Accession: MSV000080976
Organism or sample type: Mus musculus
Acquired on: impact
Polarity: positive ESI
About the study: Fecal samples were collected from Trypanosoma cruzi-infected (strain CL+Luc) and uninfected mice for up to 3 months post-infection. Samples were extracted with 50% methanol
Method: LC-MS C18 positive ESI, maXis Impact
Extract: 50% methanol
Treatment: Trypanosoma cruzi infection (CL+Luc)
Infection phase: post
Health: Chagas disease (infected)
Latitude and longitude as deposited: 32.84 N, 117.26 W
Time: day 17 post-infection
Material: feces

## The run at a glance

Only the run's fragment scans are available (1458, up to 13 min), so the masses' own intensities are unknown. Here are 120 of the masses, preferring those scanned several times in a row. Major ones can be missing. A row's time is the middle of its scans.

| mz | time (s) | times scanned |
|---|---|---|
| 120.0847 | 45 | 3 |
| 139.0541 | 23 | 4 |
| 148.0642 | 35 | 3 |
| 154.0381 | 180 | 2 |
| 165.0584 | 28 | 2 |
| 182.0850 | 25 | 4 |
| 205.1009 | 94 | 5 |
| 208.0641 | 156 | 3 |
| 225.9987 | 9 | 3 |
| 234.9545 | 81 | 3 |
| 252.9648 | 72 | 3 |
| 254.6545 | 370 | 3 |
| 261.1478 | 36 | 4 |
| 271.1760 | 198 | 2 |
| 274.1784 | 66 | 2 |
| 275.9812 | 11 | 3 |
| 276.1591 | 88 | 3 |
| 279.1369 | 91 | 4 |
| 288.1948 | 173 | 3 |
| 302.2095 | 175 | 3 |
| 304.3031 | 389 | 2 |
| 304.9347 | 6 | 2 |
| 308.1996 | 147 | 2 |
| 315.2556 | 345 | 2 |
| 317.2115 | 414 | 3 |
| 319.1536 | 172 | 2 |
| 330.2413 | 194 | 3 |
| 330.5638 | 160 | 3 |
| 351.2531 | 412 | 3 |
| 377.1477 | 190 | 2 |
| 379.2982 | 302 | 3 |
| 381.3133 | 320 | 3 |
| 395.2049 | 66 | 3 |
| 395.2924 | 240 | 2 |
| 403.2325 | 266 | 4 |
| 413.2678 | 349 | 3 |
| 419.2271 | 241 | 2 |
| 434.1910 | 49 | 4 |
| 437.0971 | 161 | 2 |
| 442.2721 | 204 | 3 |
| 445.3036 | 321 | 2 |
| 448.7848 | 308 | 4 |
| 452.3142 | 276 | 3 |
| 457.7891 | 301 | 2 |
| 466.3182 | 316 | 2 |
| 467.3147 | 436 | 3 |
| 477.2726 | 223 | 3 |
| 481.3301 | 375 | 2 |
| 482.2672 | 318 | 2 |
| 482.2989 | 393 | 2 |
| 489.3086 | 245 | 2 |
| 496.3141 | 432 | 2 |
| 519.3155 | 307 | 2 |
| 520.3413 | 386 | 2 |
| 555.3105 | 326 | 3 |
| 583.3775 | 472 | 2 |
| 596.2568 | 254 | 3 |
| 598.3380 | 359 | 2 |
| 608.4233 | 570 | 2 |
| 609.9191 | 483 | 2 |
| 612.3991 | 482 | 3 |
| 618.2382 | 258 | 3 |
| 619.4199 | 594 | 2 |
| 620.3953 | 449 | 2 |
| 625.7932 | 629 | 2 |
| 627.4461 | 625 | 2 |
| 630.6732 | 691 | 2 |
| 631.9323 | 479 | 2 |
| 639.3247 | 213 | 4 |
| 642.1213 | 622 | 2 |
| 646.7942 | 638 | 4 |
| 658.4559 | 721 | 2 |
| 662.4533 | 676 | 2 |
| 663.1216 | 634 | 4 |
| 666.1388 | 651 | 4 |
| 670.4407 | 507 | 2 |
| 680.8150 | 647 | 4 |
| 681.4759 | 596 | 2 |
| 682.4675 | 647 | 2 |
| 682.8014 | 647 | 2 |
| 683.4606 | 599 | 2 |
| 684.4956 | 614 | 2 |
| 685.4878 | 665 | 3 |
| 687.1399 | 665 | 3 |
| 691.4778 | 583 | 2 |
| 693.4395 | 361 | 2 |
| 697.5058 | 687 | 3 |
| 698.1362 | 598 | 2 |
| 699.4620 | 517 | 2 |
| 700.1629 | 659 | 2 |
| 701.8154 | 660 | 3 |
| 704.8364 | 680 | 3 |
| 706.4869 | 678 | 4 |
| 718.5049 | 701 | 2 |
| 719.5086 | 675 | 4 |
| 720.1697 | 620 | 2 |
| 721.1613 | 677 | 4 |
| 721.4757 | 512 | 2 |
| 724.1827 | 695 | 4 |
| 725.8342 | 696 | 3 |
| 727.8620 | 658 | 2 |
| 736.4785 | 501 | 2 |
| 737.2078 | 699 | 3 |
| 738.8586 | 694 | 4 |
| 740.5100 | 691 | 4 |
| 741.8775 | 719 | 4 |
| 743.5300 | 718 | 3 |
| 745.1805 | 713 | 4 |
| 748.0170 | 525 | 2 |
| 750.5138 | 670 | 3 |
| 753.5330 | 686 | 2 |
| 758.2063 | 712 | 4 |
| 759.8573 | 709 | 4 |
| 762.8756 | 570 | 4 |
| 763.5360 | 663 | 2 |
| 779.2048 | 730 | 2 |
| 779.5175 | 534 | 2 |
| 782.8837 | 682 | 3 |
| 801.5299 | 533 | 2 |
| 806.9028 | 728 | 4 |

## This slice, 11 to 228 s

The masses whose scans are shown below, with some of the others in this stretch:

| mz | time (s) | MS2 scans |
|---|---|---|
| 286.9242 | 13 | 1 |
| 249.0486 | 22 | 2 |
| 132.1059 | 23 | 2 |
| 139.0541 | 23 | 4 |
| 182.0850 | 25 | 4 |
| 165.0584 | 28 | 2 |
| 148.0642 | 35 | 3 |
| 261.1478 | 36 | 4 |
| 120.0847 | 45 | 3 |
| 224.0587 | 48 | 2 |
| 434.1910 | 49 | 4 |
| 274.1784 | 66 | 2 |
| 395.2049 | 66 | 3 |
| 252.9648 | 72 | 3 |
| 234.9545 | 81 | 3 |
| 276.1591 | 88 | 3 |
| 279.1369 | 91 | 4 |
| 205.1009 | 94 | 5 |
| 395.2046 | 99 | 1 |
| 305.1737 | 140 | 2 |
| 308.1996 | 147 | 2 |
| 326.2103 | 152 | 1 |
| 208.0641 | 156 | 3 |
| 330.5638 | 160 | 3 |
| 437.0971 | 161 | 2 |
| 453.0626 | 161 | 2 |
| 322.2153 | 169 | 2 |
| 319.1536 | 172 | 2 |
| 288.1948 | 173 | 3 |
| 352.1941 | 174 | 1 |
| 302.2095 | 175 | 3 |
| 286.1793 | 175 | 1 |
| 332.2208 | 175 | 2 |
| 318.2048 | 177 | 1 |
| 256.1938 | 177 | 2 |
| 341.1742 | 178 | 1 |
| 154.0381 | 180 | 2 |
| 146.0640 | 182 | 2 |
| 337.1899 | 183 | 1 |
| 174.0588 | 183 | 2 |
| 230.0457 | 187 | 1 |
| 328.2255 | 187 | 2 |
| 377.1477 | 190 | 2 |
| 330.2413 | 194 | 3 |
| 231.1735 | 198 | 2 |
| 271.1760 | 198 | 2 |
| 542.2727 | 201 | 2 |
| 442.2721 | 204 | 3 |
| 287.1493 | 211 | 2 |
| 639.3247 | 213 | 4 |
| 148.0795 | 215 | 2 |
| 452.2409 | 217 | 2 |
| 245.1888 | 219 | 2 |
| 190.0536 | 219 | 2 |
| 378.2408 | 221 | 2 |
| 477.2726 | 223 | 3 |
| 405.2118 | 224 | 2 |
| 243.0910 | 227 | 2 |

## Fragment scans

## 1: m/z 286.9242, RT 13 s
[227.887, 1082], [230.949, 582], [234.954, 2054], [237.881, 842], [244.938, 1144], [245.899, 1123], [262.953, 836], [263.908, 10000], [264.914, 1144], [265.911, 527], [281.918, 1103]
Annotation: Likely inorganic or metal-containing ion.

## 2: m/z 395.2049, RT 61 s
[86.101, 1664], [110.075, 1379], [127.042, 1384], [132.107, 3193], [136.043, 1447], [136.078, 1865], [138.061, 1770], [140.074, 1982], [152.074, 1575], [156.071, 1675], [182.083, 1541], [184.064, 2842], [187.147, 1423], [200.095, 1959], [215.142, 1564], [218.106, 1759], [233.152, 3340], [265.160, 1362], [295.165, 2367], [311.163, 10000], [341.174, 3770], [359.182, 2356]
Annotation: Likely formula C16H30N2O9 ([M+H]+, ion C16H31N2O9+). Likely class: Carboxylic acids and derivatives.
Annotated peaks:
  182.083: C9H12NO3+
  187.147: C9H19N2O2+
  215.142: C10H19N2O3+
  233.152: C10H21N2O4+
  295.165: C15H23N2O4+
  311.163: C15H23N2O5+
  341.174: C16H25N2O6+
  359.182: C16H27N2O7+

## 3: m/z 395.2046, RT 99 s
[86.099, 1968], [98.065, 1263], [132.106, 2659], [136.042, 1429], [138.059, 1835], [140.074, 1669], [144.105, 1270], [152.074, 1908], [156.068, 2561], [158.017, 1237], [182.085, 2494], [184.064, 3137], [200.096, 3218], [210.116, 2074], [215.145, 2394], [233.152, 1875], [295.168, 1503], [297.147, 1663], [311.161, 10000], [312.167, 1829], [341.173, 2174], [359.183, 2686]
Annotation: Likely formula C16H30N2O9 ([M+H]+, ion C16H31N2O9+). Likely class: Carboxylic acids and derivatives.
Annotated peaks:
  215.145: C15H19O+
  233.152: C10H21N2O4+
  295.168: C15H23N2O4+
  297.147: C14H21N2O5+
  311.161: C15H23N2O5+
  341.173: C16H25N2O6+
  359.183: C16H27N2O7+

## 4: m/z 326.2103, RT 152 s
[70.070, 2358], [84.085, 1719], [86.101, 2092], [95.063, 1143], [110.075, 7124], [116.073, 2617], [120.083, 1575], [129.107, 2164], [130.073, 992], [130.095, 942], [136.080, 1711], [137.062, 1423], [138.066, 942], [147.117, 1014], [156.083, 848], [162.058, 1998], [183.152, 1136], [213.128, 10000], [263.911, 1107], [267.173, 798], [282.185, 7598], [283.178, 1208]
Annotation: Likely formula C16H27N3O4 ([M+H]+, ion C16H28N3O4+). Much of the strong signal is not assigned to this ion.

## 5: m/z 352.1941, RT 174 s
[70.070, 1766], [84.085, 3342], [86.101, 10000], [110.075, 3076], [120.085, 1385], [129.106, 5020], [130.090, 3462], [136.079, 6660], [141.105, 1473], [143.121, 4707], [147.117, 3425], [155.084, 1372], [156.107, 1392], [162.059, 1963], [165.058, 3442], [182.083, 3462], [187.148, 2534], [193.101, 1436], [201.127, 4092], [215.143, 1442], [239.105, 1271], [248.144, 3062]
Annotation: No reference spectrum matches. Formula: undetermined.

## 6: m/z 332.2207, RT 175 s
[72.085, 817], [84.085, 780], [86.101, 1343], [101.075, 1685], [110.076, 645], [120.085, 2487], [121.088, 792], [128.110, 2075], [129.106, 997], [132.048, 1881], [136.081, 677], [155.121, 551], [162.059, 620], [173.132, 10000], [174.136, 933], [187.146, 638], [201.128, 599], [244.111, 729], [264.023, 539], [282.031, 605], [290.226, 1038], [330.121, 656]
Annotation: Likely formula C15H29N3O5 ([M+H]+, ion C15H30N3O5+). Much of the strong signal is not assigned to this ion.

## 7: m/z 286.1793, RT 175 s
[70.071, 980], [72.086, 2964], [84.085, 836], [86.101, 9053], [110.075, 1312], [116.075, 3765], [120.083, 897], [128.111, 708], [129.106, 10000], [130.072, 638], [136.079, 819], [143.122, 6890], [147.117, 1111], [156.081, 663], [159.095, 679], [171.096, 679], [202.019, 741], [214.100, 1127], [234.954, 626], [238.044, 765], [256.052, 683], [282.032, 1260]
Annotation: Likely formula C13H23N3O4 ([M+H]+, ion C13H24N3O4+). Much of the strong signal is not assigned to this ion.

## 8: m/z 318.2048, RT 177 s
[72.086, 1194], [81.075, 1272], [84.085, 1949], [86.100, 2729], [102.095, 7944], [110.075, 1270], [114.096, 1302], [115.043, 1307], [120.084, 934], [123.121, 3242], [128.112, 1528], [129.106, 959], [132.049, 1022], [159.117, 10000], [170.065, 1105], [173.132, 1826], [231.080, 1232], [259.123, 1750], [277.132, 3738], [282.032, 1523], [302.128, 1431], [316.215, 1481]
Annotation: Ion formula C14H28N3O5+; adduct and structure open. A better scan would help confirm this. Much of the strong signal is not assigned to this ion.

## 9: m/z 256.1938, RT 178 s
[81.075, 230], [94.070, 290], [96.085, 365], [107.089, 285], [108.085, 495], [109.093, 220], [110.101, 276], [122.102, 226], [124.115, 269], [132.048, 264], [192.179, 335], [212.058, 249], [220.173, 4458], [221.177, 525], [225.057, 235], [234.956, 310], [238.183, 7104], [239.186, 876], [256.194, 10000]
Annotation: Likely formula C14H25NO3 ([M+H]+, ion C14H26NO3+). A better scan would help confirm this.
Annotated peaks:
  238.183: C14H24NO2+
  256.194: C14H26NO3+ precursor

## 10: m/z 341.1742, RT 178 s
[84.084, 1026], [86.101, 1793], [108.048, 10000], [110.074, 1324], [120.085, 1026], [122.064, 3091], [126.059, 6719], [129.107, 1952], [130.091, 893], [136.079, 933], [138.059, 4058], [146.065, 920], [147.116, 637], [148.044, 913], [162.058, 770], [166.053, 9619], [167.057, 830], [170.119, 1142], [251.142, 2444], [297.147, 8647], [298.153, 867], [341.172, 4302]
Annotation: Likely metal adduct ion.

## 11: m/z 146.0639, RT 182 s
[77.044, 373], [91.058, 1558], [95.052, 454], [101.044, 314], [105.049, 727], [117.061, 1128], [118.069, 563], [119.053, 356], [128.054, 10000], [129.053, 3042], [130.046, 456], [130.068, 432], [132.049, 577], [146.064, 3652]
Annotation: Likely formula C6H11NOS ([M+H]+, ion C6H12NOS+). A better scan would help confirm this.
Annotated peaks:
  91.058: C4H11S+
  118.069: C5H12NS+
  128.054: C6H10NS+
  132.049: C5H10NOS+
  146.064: C6H12NOS+ precursor

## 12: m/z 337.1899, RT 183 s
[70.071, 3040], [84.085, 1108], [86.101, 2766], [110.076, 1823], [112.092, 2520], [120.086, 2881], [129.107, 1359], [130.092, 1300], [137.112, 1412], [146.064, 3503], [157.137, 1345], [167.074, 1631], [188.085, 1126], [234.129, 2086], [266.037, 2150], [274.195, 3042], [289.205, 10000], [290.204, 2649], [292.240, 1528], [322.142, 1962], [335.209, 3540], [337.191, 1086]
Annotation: Best ion formula, uncertain: C16H25N4O4+. A better scan would help confirm this. Much of the strong signal is not assigned to this ion.

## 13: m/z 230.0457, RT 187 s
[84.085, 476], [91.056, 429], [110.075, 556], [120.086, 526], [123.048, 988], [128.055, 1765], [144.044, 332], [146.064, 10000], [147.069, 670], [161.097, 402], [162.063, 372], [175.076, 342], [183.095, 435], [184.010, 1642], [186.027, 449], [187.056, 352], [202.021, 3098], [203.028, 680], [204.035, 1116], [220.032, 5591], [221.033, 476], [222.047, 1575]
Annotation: Best ion formula, uncertain: C7H13NNaO4S+. Another ion of the same compound would help confirm this. Much of the strong signal is not assigned to this ion.

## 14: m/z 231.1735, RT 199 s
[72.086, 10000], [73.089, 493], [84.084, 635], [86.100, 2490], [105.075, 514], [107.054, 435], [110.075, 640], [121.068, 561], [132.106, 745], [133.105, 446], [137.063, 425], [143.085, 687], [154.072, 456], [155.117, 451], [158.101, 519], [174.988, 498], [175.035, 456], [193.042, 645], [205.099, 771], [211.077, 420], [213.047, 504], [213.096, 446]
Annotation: Best ion formula, uncertain: C11H23N2O3+. This spectrum alone may not be enough to confirm it. Much of the strong signal is not assigned to this ion.

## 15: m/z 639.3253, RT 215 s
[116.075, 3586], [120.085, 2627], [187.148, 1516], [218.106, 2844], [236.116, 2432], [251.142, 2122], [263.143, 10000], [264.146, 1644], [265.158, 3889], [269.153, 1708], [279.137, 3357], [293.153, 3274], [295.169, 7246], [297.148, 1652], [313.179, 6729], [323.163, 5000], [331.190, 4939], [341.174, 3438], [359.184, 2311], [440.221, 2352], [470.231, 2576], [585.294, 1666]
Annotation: Best ion formula, uncertain: C30H47N4O11+.
Possible structures for C30H46N4O11 [M+H]+ (probability):
  CC(C)CC(NC(=O)C(NCC(=O)C(O)C(O)C(O)CO)C(C)O)C(=O)NC(Cc1ccccc1)C(=O)N1CCCC1C(=O)O (in silico): 0.14
  not listed: 0.86
Annotated peaks:
  187.148: C14H19+
  251.142: C13H19N2O3+
  265.158: C14H21N2O3+
  269.153: C13H21N2O4+
  279.137: C14H19N2O4+
  293.153: C15H21N2O4+
  331.190: C15H27N2O6+
  341.174: C16H25N2O6+
  359.184: C16H27N2O7+
  585.294: C30H41N4O8+

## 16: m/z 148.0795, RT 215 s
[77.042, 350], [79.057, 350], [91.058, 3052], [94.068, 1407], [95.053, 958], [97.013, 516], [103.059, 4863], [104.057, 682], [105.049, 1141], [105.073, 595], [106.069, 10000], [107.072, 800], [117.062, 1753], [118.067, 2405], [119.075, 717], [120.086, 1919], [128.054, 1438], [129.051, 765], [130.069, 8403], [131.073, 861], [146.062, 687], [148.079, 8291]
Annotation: Likely formula C6H13NOS ([M+H]+, ion C6H14NOS+). A better scan would help confirm this.
Annotated peaks:
  91.058: C4H11S+
  103.059: C5H11S+
  105.073: C5H13S+
  106.069: C4H12NS+
  120.086: C5H14NS+
  130.069: C6H12NS+
  148.079: C6H14NOS+ precursor

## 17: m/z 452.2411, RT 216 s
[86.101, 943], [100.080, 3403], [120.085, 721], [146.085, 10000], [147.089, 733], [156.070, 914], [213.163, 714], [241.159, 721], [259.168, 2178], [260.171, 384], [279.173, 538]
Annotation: Likely formula C22H33N3O7 ([M+H]+, ion C22H34N3O7+). Likely class: Carboxylic acids and derivatives.
Annotated peaks:
  213.163: C11H21N2O2+
  259.168: C12H23N2O4+
  279.173: C15H23N2O3+

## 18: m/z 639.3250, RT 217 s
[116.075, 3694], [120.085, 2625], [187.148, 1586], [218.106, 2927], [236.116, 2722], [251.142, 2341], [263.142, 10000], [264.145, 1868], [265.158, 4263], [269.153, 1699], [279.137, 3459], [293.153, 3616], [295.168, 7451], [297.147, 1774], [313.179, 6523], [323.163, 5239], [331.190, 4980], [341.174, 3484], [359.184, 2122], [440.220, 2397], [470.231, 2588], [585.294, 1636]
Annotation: Best ion formula, uncertain: C30H47N4O11+.
Possible structures for C30H46N4O11 [M+H]+ (probability):
  CC(C)CC(NC(=O)C(NCC(=O)C(O)C(O)C(O)CO)C(C)O)C(=O)NC(Cc1ccccc1)C(=O)N1CCCC1C(=O)O (in silico): 0.14
  not listed: 0.86
Annotated peaks:
  187.148: C14H19+
  263.142: C14H19N2O3+
  265.158: C14H21N2O3+
  295.168: C15H23N2O4+
  297.147: C14H21N2O5+
  323.163: C16H23N2O5+
  359.184: C16H27N2O7+
  585.294: C30H41N4O8+

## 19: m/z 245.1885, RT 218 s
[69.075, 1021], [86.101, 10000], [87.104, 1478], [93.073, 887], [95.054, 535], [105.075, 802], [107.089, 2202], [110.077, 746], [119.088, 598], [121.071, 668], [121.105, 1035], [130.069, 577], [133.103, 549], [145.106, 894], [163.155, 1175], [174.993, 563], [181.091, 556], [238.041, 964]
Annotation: Best ion formula, uncertain: C12H25N2O3+. May be an in-source fragment. Much of the strong signal is not assigned to this ion.

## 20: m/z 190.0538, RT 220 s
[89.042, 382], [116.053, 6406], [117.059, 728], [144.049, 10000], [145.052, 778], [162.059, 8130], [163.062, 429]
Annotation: Likely metal adduct ion.

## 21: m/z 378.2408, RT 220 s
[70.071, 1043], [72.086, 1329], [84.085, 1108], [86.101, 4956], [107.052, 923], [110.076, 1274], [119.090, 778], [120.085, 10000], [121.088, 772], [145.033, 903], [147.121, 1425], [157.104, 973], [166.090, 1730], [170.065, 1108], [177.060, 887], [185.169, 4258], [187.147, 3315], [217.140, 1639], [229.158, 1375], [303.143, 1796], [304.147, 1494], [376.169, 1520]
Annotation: Best ion formula, uncertain: C20H32N3O4+. Much of the strong signal is not assigned to this ion.

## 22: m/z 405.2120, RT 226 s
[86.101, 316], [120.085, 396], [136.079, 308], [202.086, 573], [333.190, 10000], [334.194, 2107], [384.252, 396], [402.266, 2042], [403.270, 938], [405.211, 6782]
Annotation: Likely formula C17H34O9 ([M+Na]+, ion C17H34NaO9+).
Possible structures for C17H34O9 [M+Na]+ (probability):
  CCOCCOCCOCCOCCOCCOCCOCCC(=O)O: 0.24
  not listed: 0.76

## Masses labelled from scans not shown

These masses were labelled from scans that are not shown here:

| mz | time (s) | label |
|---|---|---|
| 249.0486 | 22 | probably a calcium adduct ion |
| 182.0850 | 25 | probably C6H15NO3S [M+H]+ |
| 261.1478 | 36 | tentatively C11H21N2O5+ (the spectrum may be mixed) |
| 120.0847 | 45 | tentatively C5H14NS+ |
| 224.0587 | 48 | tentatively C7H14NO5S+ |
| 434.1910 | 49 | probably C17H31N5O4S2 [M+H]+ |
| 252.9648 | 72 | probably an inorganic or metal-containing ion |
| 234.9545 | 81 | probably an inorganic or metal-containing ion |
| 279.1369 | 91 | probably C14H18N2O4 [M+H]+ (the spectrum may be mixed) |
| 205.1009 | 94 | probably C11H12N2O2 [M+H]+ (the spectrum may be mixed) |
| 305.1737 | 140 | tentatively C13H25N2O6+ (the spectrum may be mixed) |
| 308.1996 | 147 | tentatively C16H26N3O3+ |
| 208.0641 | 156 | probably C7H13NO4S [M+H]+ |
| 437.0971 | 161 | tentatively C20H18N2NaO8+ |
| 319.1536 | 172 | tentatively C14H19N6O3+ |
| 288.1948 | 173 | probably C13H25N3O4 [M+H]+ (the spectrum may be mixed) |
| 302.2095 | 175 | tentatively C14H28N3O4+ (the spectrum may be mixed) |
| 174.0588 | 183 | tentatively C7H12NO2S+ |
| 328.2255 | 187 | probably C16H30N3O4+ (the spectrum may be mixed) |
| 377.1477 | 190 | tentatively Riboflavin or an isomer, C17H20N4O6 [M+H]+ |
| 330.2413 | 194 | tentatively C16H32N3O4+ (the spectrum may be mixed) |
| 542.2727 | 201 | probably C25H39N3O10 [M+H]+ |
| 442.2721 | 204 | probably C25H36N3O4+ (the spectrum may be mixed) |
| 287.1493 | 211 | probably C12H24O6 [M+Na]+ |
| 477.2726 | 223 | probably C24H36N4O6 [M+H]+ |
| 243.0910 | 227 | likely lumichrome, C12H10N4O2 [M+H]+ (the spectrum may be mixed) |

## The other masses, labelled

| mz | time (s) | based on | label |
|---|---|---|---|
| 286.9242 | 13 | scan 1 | probably an inorganic or metal-containing ion |
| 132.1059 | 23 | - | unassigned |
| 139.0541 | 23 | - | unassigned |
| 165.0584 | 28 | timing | probably [M+H-NH3]+ of the molecule that gives 182.0850 (C6H15NO3S) |
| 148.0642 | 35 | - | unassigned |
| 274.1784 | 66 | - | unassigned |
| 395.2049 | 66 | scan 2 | probably C16H30N2O9 [M+H]+ |
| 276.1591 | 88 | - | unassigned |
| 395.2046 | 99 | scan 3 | probably C16H30N2O9 [M+H]+ |
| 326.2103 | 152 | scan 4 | probably C16H27N3O4 [M+H]+ (the spectrum may be mixed) |
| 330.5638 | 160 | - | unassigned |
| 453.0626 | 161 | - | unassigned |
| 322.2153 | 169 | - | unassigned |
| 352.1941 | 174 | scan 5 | unassigned |
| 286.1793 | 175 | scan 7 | probably C13H23N3O4 [M+H]+ (the spectrum may be mixed) |
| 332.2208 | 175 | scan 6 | probably C15H29N3O5 [M+H]+ (the spectrum may be mixed) |
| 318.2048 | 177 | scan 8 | probably C14H28N3O5+ (the spectrum may be mixed) |
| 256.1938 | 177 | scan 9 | probably C14H25NO3 [M+H]+ |
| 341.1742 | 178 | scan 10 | probably a metal adduct ion |
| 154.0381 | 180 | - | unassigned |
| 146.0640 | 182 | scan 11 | probably C6H11NOS [M+H]+ |
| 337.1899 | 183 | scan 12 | tentatively C16H25N4O4+ (the spectrum may be mixed) |
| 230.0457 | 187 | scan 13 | tentatively C7H13NNaO4S+ (the spectrum may be mixed) |
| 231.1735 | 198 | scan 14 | tentatively C11H23N2O3+ (the spectrum may be mixed) |
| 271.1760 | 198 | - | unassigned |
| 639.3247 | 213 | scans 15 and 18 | tentatively C30H47N4O11+ |
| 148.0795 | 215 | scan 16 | probably C6H13NOS [M+H]+ |
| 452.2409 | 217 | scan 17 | probably C22H33N3O7 [M+H]+ |
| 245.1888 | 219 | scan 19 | tentatively C12H25N2O3+ (the spectrum may be mixed) |
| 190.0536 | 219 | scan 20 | probably a metal adduct ion |
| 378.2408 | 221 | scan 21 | tentatively C20H32N3O4+ (the spectrum may be mixed) |
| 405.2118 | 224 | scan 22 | probably C17H34O9 [M+Na]+ |

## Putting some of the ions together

- At 25 s, 2 masses probably come from one molecule, C6H15NO3S: 182.0850 [M+H]+ and 165.0584 [M+H-NH3]+.